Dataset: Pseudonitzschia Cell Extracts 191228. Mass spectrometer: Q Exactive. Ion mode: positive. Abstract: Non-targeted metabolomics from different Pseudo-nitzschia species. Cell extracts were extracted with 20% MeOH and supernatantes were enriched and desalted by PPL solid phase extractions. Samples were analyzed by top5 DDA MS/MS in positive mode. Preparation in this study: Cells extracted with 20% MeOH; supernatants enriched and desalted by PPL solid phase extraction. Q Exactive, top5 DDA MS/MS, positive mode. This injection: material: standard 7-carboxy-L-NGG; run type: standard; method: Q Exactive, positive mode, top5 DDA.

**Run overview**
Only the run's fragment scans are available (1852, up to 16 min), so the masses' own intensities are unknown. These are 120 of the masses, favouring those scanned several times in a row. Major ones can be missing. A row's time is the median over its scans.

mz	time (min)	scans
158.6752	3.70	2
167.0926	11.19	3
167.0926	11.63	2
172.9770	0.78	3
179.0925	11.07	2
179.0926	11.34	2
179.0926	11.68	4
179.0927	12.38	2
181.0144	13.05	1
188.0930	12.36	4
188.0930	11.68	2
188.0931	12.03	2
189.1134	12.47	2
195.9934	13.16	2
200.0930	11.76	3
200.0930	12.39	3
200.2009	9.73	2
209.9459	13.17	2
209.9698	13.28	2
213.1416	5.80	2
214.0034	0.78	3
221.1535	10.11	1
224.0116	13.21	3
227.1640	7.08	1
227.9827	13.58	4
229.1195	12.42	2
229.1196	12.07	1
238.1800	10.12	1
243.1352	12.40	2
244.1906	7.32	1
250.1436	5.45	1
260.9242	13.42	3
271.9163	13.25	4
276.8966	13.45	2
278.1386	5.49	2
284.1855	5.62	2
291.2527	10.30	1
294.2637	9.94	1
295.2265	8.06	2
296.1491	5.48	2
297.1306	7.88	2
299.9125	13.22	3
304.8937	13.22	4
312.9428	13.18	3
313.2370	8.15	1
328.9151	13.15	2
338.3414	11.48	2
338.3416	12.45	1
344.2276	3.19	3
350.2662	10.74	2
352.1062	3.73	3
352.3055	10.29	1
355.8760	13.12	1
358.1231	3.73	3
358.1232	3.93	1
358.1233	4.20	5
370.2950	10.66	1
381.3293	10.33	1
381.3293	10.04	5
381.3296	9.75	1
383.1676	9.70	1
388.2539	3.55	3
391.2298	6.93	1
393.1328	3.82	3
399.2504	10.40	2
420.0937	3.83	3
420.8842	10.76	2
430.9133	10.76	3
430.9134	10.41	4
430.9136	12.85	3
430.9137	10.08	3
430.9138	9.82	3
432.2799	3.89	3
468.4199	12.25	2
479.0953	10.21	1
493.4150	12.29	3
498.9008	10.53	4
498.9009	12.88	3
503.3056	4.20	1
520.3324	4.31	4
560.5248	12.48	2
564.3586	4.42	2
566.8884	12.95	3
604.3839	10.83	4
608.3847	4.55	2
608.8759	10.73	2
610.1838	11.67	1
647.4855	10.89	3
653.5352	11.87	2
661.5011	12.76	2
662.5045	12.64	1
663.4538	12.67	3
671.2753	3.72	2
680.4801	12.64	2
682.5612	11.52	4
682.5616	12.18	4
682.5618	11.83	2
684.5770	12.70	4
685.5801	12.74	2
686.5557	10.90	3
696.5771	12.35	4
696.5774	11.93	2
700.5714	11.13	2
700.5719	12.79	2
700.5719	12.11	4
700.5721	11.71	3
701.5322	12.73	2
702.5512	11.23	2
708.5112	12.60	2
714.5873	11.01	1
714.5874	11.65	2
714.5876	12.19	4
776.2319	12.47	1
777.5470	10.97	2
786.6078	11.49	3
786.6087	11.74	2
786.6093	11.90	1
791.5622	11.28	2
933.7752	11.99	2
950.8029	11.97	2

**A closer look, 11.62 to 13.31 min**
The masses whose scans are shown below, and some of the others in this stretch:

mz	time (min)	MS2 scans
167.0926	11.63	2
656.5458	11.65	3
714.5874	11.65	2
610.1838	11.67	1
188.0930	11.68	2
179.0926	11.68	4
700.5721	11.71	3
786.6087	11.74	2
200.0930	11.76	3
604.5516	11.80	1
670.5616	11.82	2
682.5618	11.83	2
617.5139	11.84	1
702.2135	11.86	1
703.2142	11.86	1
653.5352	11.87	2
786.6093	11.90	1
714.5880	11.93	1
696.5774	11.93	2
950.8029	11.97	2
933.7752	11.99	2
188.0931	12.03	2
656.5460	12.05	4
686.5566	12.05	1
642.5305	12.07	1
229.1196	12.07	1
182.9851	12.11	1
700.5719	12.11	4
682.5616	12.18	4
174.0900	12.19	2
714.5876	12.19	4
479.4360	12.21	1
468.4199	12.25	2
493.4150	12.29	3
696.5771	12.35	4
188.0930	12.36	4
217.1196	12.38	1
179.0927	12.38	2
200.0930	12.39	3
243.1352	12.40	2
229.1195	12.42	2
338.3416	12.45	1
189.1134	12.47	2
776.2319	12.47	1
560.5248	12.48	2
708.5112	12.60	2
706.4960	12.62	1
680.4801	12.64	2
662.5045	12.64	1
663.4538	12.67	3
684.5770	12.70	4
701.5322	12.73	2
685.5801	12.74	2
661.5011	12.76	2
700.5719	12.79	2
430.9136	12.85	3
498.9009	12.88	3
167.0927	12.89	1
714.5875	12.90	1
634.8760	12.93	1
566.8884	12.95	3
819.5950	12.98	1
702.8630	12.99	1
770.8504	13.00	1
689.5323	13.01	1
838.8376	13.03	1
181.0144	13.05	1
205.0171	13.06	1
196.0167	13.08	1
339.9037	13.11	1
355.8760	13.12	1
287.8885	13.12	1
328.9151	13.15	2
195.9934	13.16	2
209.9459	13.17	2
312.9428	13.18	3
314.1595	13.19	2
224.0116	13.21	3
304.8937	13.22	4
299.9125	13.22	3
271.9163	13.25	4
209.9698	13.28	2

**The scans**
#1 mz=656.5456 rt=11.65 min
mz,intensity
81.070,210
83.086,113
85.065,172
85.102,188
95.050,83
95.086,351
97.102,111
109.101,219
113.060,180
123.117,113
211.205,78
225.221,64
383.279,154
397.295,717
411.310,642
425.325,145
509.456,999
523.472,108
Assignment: Ion formula probably C38H74NO7+.
Peak assignments: 81.070 C6H9+; 83.086 C6H11+; 85.065 C5H9O+; 85.102 C6H13+; 95.050 C6H7O+; 95.086 C7H11+; 97.102 C7H13+; 109.101 C8H13+; 113.060 C6H9O2+; 123.117 C9H15+; 211.205 C14H27O+; 225.221 C15H29O+; 509.456 C32H61O4+ (C6H13NO3 lost); 523.472 C33H63O4+ (C5H11NO3 lost)

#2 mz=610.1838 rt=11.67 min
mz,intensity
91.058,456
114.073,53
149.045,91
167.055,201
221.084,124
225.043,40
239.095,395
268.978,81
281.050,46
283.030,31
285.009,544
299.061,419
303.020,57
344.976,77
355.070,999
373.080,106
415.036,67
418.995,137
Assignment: Reads as siloxane background ion. (p = 0.95)

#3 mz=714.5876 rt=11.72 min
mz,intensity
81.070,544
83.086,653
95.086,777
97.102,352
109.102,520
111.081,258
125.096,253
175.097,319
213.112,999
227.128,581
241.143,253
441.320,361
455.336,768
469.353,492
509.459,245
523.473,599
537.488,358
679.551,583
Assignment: Ion formula probably C41H80NO8+.
Peak assignments: 81.070 C6H9+; 83.086 C6H11+; 95.086 C7H11+; 97.102 C7H13+; 109.102 C8H13+; 111.081 C7H11O+; 125.096 C8H13O+; 175.097 C8H15O4+; 213.112 C11H17O4+; 227.128 C12H19O4+; 241.143 C13H21O4+; 469.353 C27H49O6+; 509.459 C32H61O4+; 523.473 C33H63O4+ (C8H17NO4 lost); 537.488 C34H65O4+ (C7H15NO4 lost); 679.551 C41H75O7+ (H2O + NH3 lost)

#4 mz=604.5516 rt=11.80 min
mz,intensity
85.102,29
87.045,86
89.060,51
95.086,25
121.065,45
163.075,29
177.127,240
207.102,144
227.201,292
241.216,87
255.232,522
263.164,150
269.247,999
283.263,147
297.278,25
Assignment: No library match. Tentative formulas, best first: C35H74NO6+, score 0.50. If right, neutral C35H70O6, [M+NH4]+. Under C35H74NO6+: assigned product ions: 283.263 C18H35O2+, 269.247 C17H33O2+, 255.232 C16H31O2+, 241.216 C15H29O2+, 227.201 C14H27O2+, 177.127 C12H17O+, 121.065 C8H9O+, 87.045 C4H7O2+.

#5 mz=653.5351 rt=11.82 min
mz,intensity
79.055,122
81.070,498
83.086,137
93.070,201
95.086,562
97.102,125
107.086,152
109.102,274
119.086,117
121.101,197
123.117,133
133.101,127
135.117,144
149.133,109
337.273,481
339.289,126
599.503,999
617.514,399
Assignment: Ion formula probably C39H73O7+.
Peak assignments: 79.055 C6H7+; 81.070 C6H9+; 83.086 C6H11+; 93.070 C7H9+; 95.086 C7H11+; 97.102 C7H13+; 107.086 C8H11+; 109.102 C8H13+; 119.086 C9H11+; 121.101 C9H13+; 123.117 C9H15+; 133.101 C10H13+; 135.117 C10H15+; 149.133 C11H17+; 339.289 C21H39O3+; 599.503 C39H67O4+ (3 H2O lost); 617.514 C39H69O5+ (2 H2O lost)

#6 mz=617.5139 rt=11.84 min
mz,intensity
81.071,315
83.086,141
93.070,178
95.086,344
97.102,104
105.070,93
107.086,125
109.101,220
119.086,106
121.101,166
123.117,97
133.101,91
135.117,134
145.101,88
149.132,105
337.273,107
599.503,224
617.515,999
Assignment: Ion formula probably C39H69O5+. (p = 0.70).
Peak assignments: 81.071 C6H9+; 83.086 C6H11+; 93.070 C7H9+; 95.086 C7H11+; 97.102 C7H13+; 105.070 C8H9+; 107.086 C8H11+; 109.101 C8H13+; 119.086 C9H11+; 121.101 C9H13+; 123.117 C9H15+; 133.101 C10H13+; 135.117 C10H15+; 145.101 C11H13+; 149.132 C11H17+; 617.515 precursor

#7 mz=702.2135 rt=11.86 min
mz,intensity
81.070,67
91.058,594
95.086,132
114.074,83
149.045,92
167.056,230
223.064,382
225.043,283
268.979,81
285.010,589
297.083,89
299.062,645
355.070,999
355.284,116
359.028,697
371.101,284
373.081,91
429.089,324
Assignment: Reads as siloxane background ion. (p = 0.95)

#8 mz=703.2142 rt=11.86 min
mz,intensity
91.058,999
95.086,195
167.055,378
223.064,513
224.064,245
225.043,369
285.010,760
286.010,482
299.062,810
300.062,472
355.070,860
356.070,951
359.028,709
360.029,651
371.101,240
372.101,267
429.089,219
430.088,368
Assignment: Reads as siloxane background ion. (p = 0.95)

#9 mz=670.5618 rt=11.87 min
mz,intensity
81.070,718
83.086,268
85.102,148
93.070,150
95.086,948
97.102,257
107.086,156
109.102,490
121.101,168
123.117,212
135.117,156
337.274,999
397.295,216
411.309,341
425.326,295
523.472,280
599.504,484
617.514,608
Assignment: Ion C39H76NO7+, likely [M+NH4]+ of C39H72O7; structure open. (p = 0.94).
Peak assignments: 81.070 C6H9+; 83.086 C6H11+; 85.102 C6H13+; 93.070 C7H9+; 95.086 C7H11+; 97.102 C7H13+; 107.086 C8H11+; 109.102 C8H13+; 121.101 C9H13+; 123.117 C9H15+; 135.117 C10H15+; 337.274 C21H37O3+; 397.295 C23H41O5+; 425.326 C25H45O5+; 523.472 C33H63O4+ (C6H13NO3 lost); 599.504 C39H67O4+; 617.514 C39H69O5+ (2 H2O + NH3 lost)

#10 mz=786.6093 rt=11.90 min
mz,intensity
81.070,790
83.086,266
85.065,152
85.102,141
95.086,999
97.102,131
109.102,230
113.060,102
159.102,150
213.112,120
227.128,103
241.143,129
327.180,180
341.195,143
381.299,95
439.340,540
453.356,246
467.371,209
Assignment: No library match. Formula: undetermined.

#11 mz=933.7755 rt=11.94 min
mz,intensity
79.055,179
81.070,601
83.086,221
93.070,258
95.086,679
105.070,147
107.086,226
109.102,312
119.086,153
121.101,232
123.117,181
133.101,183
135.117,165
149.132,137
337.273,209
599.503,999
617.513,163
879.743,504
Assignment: Ion formula probably C57H105O9+.
Peak assignments: 79.055 C6H7+; 81.070 C6H9+; 83.086 C6H11+; 93.070 C7H9+; 95.086 C7H11+; 105.070 C8H9+; 107.086 C8H11+; 109.102 C8H13+; 119.086 C9H11+; 121.101 C9H13+; 123.117 C9H15+; 133.101 C10H13+; 135.117 C10H15+; 149.132 C11H17+; 599.503 C39H67O4+; 879.743 C57H99O6+ (3 H2O lost)

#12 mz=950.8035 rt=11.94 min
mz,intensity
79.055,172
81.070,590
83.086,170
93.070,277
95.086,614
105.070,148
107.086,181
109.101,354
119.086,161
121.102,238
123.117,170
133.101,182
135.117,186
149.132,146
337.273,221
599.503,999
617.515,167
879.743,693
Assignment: Ion formula probably C57H108NO9+. (p = 0.75).
Peak assignments: 79.055 C6H7+; 81.070 C6H9+; 83.086 C6H11+; 93.070 C7H9+; 95.086 C7H11+; 105.070 C8H9+; 107.086 C8H11+; 109.101 C8H13+; 119.086 C9H11+; 121.102 C9H13+; 123.117 C9H15+; 133.101 C10H13+; 135.117 C10H15+; 149.132 C11H17+; 617.515 C39H69O5+

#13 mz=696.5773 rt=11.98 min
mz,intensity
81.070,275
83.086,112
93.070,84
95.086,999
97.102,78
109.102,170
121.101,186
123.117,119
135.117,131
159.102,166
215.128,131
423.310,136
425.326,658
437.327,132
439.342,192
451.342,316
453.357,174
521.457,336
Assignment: Ion formula probably C41H78NO7+.
Peak assignments: 81.070 C6H9+; 83.086 C6H11+; 93.070 C7H9+; 95.086 C7H11+; 97.102 C7H13+; 109.102 C8H13+; 121.101 C9H13+; 123.117 C9H15+; 135.117 C10H15+; 159.102 C8H15O3+; 215.128 C11H19O4+; 425.326 C25H45O5+; 437.327 C26H45O5+; 439.342 C26H47O5+; 451.342 C27H47O5+; 521.457 C33H61O4+ (C8H17NO3 lost)

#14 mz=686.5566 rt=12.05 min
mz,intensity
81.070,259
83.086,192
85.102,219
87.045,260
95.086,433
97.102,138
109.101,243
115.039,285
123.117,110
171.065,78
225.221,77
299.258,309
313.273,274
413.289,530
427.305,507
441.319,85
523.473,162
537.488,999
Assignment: Ion formula probably C39H76NO8+.
Peak assignments: 81.070 C6H9+; 83.086 C6H11+; 85.102 C6H13+; 87.045 C4H7O2+; 95.086 C7H11+; 97.102 C7H13+; 109.101 C8H13+; 115.039 C5H7O3+; 123.117 C9H15+; 171.065 C8H11O4+; 225.221 C15H29O+; 299.258 C18H35O3+; 523.473 C33H63O4+ (C6H13NO4 lost); 537.488 C34H65O4+ (C5H11NO4 lost)

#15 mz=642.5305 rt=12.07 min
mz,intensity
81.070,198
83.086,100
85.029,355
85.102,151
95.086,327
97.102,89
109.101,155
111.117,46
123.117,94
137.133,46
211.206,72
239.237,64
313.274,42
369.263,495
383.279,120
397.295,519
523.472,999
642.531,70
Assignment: Ion formula probably C37H72NO7+. (p = 0.55).
Peak assignments: 81.070 C6H9+; 83.086 C6H11+; 85.029 C4H5O2+; 85.102 C6H13+; 95.086 C7H11+; 97.102 C7H13+; 109.101 C8H13+; 111.117 C8H15+; 123.117 C9H15+; 137.133 C10H17+; 211.206 C14H27O+; 239.237 C16H31O+; 313.274 C19H37O3+; 369.263 C21H37O5+; 397.295 C23H41O5+; 523.472 C33H63O4+ (C4H9NO3 lost); 642.531 precursor

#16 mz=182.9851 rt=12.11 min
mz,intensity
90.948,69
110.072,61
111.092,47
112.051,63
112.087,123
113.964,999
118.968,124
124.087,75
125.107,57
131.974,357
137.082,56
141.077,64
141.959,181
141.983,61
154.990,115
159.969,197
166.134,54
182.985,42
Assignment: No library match. Formula: undetermined. Neutral losses: CO to 154.990.

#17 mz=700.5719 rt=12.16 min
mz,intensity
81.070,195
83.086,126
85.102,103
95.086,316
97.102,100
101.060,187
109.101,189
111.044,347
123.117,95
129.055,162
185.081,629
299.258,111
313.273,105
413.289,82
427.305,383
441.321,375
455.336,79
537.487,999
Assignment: Ion formula probably C40H78NO8+.
Peak assignments: 81.070 C6H9+; 83.086 C6H11+; 85.102 C6H13+; 95.086 C7H11+; 97.102 C7H13+; 101.060 C5H9O2+; 109.101 C8H13+; 111.044 C6H7O2+; 123.117 C9H15+; 129.055 C6H9O3+; 185.081 C9H13O4+; 427.305 C24H43O6+; 537.487 C34H65O4+ (C6H13NO4 lost)

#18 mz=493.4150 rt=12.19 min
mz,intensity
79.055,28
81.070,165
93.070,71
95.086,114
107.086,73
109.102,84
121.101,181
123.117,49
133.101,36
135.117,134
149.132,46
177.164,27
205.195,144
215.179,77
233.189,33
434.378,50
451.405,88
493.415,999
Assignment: Ion C33H53N2O+, likely [M+H]+ of C33H52N2O; structure open. (p = 0.82).
Peak assignments: 79.055 C6H7+; 81.070 C6H9+; 93.070 C7H9+; 95.086 C7H11+; 107.086 C8H11+; 109.102 C8H13+; 121.101 C9H13+; 123.117 C9H15+; 133.101 C10H13+; 135.117 C10H15+; 149.132 C11H17+; 177.164 C13H21+; 205.195 C15H25+; 215.179 C16H23+; 434.378 C31H48N+ (C2H5NO lost); 451.405 C31H51N2+ (C2H2O lost); 493.415 precursor

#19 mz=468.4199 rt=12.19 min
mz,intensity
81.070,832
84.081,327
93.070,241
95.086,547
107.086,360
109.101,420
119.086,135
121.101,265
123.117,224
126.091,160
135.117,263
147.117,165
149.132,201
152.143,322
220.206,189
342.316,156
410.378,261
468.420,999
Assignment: Ion C32H54NO+, likely [M+H]+ of C32H53NO; structure open. (p = 0.86).
Peak assignments: 81.070 C6H9+; 84.081 C5H10N+; 93.070 C7H9+; 95.086 C7H11+; 107.086 C8H11+; 109.101 C8H13+; 119.086 C9H11+; 121.101 C9H13+; 123.117 C9H15+; 126.091 C7H12NO+; 135.117 C10H15+; 147.117 C11H15+; 149.132 C11H17+; 152.143 C10H18N+; 220.206 C15H26N+; 342.316 C24H40N+ (C8H14O lost); 468.420 precursor

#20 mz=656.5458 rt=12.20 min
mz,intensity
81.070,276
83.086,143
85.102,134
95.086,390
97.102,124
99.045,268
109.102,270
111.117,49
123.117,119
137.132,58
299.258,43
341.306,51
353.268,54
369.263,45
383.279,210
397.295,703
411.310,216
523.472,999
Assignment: Ion formula probably C38H74NO7+.
Peak assignments: 81.070 C6H9+; 83.086 C6H11+; 85.102 C6H13+; 95.086 C7H11+; 97.102 C7H13+; 99.045 C5H7O2+; 109.102 C8H13+; 111.117 C8H15+; 123.117 C9H15+; 137.132 C10H17+; 299.258 C18H35O3+; 341.306 C21H41O3+; 353.268 C21H37O4+; 383.279 C22H39O5+; 397.295 C23H41O5+; 411.310 C24H43O5+; 523.472 C33H63O4+ (C5H11NO3 lost)

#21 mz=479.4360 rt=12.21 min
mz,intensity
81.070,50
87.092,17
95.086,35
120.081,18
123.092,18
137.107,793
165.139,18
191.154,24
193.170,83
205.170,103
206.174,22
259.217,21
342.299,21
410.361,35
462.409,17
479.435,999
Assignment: Ion C33H55N2+; neutral C33H54N2, RDBE 8; structure open.
Peak assignments: 81.070 C6H9+; 95.086 C7H11+; 137.107 C8H13N2+; 193.170 C12H21N2+; 205.170 C13H21N2+; 479.435 precursor

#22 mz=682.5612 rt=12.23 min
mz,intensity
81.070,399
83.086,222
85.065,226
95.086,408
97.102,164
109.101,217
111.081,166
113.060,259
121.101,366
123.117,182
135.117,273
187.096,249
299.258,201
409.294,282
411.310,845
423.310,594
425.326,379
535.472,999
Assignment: [M+NH4]+ of C40H72O7; a weak lead is CCCCCCCCC=CCCCCCCCC(=O)OCC(COC(=O)O)OC(=O)CCCCCCCC=CCCCCCCCC or something close to it. (p = 0.51).
Peak assignments: 81.070 C6H9+; 83.086 C6H11+; 85.065 C5H9O+; 95.086 C7H11+; 97.102 C7H13+; 109.101 C8H13+; 111.081 C7H11O+; 113.060 C6H9O2+; 121.101 C9H13+; 123.117 C9H15+; 135.117 C10H15+; 187.096 C9H15O4+; 299.258 C18H35O3+; 425.326 C25H45O5+; 535.472 C34H63O4+ (C6H13NO3 lost)

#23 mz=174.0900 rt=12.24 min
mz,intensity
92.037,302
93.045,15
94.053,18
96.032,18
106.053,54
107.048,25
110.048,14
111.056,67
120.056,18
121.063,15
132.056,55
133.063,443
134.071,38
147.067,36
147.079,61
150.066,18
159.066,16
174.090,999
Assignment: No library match. Formula: undetermined. Neutral losses: HCN to 147.079.

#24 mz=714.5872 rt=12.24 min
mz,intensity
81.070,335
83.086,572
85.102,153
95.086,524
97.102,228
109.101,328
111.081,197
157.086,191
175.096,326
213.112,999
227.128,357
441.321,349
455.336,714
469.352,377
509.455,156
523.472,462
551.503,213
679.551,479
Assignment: Ion formula probably C41H80NO8+.
Peak assignments: 81.070 C6H9+; 83.086 C6H11+; 85.102 C6H13+; 95.086 C7H11+; 97.102 C7H13+; 109.101 C8H13+; 111.081 C7H11O+; 157.086 C8H13O3+; 175.096 C8H15O4+; 213.112 C11H17O4+; 227.128 C12H19O4+; 469.352 C27H49O6+; 551.503 C35H67O4+ (C6H13NO4 lost); 679.551 C41H75O7+ (H2O + NH3 lost)

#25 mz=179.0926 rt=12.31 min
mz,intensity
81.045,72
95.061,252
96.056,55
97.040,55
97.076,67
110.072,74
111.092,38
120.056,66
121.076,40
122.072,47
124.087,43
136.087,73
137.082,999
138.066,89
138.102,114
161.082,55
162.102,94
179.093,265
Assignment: Composition C8H11N4O+; not identified further. (p = 0.96).
Peak assignments: 81.045 C4H5N2+ (C4H6N2O lost); 95.061 C5H7N2+ (C3H4N2O lost); 96.056 C4H6N3+ (C4H5NO lost); 97.040 C4H5N2O+ (C4H6N2 lost); 97.076 C5H9N2+ (C3H2N2O lost); 110.072 C5H8N3+ (C3H3NO lost); 120.056 C6H6N3+ (C2H5NO lost); 121.076 C7H9N2+ (CH2N2O lost); 122.072 C6H8N3+ (C2H3NO lost); 124.087 C6H10N3+ (C2HNO lost); 136.087 C7H10N3+ (HNCO lost); 137.082 C6H9N4+ (C2H2O lost); 138.066 C6H8N3O+ (C2H3N lost); 161.082 C8H9N4+ (H2O lost); 179.093 precursor

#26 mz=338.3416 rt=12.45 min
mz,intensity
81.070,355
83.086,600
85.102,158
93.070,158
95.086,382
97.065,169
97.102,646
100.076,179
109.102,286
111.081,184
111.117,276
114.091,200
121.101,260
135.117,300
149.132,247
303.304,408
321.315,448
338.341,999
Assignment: Ion C22H44NO+, likely [M+H]+ of C22H43NO; structure open. (p = 0.96).
Peak assignments: 81.070 C6H9+; 83.086 C6H11+; 85.102 C6H13+; 93.070 C7H9+; 95.086 C7H11+; 97.065 C6H9O+; 97.102 C7H13+; 100.076 C5H10NO+; 109.102 C8H13+; 111.081 C7H11O+; 111.117 C8H15+; 114.091 C6H12NO+; 121.101 C9H13+; 135.117 C10H15+; 149.132 C11H17+; 338.341 precursor

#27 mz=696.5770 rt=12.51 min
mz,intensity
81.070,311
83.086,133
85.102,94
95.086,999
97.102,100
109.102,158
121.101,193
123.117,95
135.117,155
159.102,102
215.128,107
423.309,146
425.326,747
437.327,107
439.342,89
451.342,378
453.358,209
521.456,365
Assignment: Ion formula probably C41H78NO7+.
Peak assignments: 81.070 C6H9+; 83.086 C6H11+; 85.102 C6H13+; 95.086 C7H11+; 97.102 C7H13+; 109.102 C8H13+; 121.101 C9H13+; 123.117 C9H15+; 135.117 C10H15+; 159.102 C8H15O3+; 215.128 C11H19O4+; 437.327 C26H45O5+; 451.342 C27H47O5+; 453.358 C27H49O5+; 521.456 C33H61O4+ (C8H17NO3 lost)

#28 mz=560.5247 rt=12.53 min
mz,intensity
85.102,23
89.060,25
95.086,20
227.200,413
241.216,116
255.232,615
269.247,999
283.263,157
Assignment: Ion C33H70NO5+, likely [M+NH4]+ of C33H66O5; structure open. (p = 0.77).
Peak assignments: 227.200 C14H27O2+; 241.216 C15H29O2+; 255.232 C16H31O2+; 269.247 C17H33O2+

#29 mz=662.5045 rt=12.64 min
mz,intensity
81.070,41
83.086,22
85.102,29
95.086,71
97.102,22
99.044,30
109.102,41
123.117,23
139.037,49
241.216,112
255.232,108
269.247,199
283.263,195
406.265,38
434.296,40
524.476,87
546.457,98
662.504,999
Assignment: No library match. Formula: undetermined.

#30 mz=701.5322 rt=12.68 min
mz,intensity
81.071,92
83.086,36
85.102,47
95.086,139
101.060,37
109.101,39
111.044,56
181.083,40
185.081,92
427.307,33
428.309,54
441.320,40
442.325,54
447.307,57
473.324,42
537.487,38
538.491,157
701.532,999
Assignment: Ion formula probably C41H74NaO7+. This ion alone may not settle the call. (p = 0.59).
Peak assignments: 81.071 C6H9+; 83.086 C6H11+; 85.102 C6H13+; 95.086 C7H11+; 101.060 C5H9O2+; 109.101 C8H13+; 111.044 C6H7O2+; 181.083 C8H14NaO3+; 185.081 C9H13O4+; 427.307 C24H43O6+; 441.320 C23H46NaO6+; 473.324 C27H46NaO5+; 537.487 C32H66NaO4+ (C9H8O3 lost); 701.532 precursor

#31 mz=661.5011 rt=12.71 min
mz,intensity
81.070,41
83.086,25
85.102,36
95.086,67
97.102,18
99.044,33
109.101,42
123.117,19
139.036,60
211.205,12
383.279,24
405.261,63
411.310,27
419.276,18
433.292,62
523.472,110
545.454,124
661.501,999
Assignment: Ion formula probably C38H70NaO7+.
Peak assignments: 81.070 C6H9+; 83.086 C6H11+; 85.102 C6H13+; 95.086 C7H11+; 97.102 C7H13+; 99.044 C5H7O2+; 109.101 C8H13+; 123.117 C9H15+; 139.036 C5H8NaO3+; 211.205 C14H27O+; 383.279 C22H39O5+; 405.261 C22H38NaO5+; 411.310 C24H43O5+; 433.292 C24H42NaO5+; 545.454 C33H62NaO4+ (C5H8O3 lost); 661.501 precursor

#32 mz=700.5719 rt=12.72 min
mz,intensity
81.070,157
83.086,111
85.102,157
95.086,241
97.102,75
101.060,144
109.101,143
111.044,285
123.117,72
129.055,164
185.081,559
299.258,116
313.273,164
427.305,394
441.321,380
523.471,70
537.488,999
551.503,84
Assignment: Ion formula probably C40H78NO8+.
Peak assignments: 81.070 C6H9+; 83.086 C6H11+; 85.102 C6H13+; 95.086 C7H11+; 97.102 C7H13+; 101.060 C5H9O2+; 109.101 C8H13+; 111.044 C6H7O2+; 123.117 C9H15+; 129.055 C6H9O3+; 185.081 C9H13O4+; 299.258 C18H35O3+; 441.321 C25H45O6+; 537.488 C34H65O4+ (C6H13NO4 lost); 551.503 C35H67O4+ (C5H11NO4 lost)

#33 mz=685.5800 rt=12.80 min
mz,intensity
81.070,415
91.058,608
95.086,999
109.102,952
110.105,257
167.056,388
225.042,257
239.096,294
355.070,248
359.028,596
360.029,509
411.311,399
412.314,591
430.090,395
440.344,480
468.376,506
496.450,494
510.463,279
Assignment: Ion formula probably C40H78NO7+. What was isolated is the M+1 isotope of that ion.

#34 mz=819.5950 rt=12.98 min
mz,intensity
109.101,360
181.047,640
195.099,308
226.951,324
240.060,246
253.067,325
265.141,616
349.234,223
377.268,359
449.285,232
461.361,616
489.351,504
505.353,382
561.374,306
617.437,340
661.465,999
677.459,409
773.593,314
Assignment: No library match. Formula: undetermined. Neutral losses: CH2O2 to 773.593.

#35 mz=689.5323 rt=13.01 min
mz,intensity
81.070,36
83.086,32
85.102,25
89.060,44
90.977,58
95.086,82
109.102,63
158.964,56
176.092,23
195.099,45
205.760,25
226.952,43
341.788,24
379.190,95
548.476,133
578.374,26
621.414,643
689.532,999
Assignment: Ion formula probably C40H74NaO7+. This ion alone may not settle the call.

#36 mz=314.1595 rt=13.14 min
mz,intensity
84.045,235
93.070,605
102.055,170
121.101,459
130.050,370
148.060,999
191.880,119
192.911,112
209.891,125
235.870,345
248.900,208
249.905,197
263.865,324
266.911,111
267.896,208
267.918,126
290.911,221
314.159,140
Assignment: [M+H]+ of C15H23NO6; a weak lead is CC(=CCNC(CCC(=O)O)C(=O)O)CCC=C(C)C(=O)O or something close to it. (p = 0.58). Likely class: Carboxylic acids and derivatives.
Peak assignments: 84.045 C4H6NO+; 93.070 C7H9+; 102.055 C4H8NO2+; 121.101 C9H13+ (C6H11NO6 lost); 130.050 C5H8NO3+ (C10H16O3 lost); 148.060 C5H10NO4+ (C10H14O2 lost); 314.159 precursor
Ranked candidates for C15H23NO6 [M+H]+: CC(=CCNC(CCC(=O)O)C(=O)O)CCC=C(C)C(=O)O: 20%; not listed: 80%

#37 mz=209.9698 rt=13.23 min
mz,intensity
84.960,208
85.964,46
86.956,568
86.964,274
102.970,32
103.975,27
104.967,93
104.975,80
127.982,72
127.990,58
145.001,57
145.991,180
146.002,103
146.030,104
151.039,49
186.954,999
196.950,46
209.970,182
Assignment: Reads as inorganic or metal-containing ion. (p = 0.80)

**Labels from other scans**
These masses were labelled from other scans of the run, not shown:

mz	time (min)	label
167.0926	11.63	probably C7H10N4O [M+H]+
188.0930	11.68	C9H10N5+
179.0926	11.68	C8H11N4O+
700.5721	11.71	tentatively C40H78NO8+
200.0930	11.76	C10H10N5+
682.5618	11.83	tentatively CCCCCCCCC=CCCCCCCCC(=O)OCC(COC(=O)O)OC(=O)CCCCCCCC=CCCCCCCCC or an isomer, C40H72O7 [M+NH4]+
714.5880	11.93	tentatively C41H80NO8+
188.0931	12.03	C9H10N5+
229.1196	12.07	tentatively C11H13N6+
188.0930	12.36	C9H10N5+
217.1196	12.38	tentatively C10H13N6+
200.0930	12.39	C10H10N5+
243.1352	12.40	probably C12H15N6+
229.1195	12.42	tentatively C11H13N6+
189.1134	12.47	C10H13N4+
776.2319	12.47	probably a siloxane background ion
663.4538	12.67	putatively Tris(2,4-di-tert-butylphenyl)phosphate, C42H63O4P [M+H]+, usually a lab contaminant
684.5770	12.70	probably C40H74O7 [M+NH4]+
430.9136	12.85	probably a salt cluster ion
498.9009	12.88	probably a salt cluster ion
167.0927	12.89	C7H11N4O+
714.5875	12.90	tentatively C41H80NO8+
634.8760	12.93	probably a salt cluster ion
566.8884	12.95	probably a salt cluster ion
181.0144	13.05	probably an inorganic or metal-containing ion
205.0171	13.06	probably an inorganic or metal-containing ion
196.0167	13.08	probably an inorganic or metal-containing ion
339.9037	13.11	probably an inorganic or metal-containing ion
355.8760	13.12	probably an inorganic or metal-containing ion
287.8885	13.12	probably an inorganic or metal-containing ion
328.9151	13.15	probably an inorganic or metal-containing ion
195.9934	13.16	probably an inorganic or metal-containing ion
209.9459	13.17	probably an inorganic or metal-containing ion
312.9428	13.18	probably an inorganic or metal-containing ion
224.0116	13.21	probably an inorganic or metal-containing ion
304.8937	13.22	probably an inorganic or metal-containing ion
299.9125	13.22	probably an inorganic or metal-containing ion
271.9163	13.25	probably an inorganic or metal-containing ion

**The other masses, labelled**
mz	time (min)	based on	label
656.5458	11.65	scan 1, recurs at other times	tentatively C38H74NO7+ (perhaps background, or a peak's tail)
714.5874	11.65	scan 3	tentatively C41H80NO8+
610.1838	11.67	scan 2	probably a siloxane background ion
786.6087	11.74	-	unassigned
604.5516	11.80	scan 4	unassigned
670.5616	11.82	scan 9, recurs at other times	probably C39H72O7 [M+NH4]+ (perhaps background, or a peak's tail)
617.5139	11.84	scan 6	tentatively C39H69O5+
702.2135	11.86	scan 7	probably a siloxane background ion
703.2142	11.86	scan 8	probably a siloxane background ion
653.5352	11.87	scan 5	tentatively C39H73O7+
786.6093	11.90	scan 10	unassigned
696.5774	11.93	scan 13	tentatively C41H78NO7+
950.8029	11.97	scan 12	tentatively C57H108NO9+
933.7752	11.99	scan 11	tentatively C57H105O9+
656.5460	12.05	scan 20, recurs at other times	tentatively C38H74NO7+ (perhaps background, or a peak's tail)
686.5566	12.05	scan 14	tentatively C39H76NO8+
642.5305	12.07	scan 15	tentatively C37H72NO7+
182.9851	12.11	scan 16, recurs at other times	unassigned (perhaps background, or a peak's tail)
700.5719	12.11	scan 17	tentatively C40H78NO8+
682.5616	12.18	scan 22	tentatively CCCCCCCCC=CCCCCCCCC(=O)OCC(COC(=O)O)OC(=O)CCCCCCCC=CCCCCCCCC or an isomer, C40H72O7 [M+NH4]+
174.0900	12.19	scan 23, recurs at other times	unassigned (perhaps background, or a peak's tail)
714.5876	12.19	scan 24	tentatively C41H80NO8+
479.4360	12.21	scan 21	C33H55N2+
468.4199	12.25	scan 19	probably C32H53NO [M+H]+
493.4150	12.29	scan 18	probably C33H52N2O [M+H]+
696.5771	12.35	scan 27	tentatively C41H78NO7+
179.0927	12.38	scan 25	C8H11N4O+
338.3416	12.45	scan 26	probably C22H43NO [M+H]+
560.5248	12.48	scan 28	probably C33H66O5 [M+NH4]+
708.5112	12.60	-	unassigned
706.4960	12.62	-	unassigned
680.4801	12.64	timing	probably [M+NH4]+ of the molecule that gives 663.4538 (putatively Tris(2,4-di-tert-butylphenyl)phosphate), usually a lab contaminant
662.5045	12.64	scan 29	unassigned
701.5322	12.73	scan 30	tentatively C41H74NaO7+
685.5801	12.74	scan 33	perhaps an isotope peak of C40H78NO7+
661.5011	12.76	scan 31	tentatively C38H70NaO7+
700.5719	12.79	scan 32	tentatively C40H78NO8+
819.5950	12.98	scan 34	unassigned
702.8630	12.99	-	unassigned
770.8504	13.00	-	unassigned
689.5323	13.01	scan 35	tentatively C40H74NaO7+
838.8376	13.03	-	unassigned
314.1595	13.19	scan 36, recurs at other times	tentatively CC(=CCNC(CCC(=O)O)C(=O)O)CCC=C(C)C(=O)O or an isomer, C15H23NO6 [M+H]+ (perhaps background, or a peak's tail)
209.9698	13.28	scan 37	probably an inorganic or metal-containing ion

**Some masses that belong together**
- At 12.67 min, 2 masses probably come from one molecule, putatively Tris(2,4-di-tert-butylphenyl)phosphate (C42H63O4P), usually a lab contaminant: 663.4538 [M+H]+ and 680.4801 [M+NH4]+.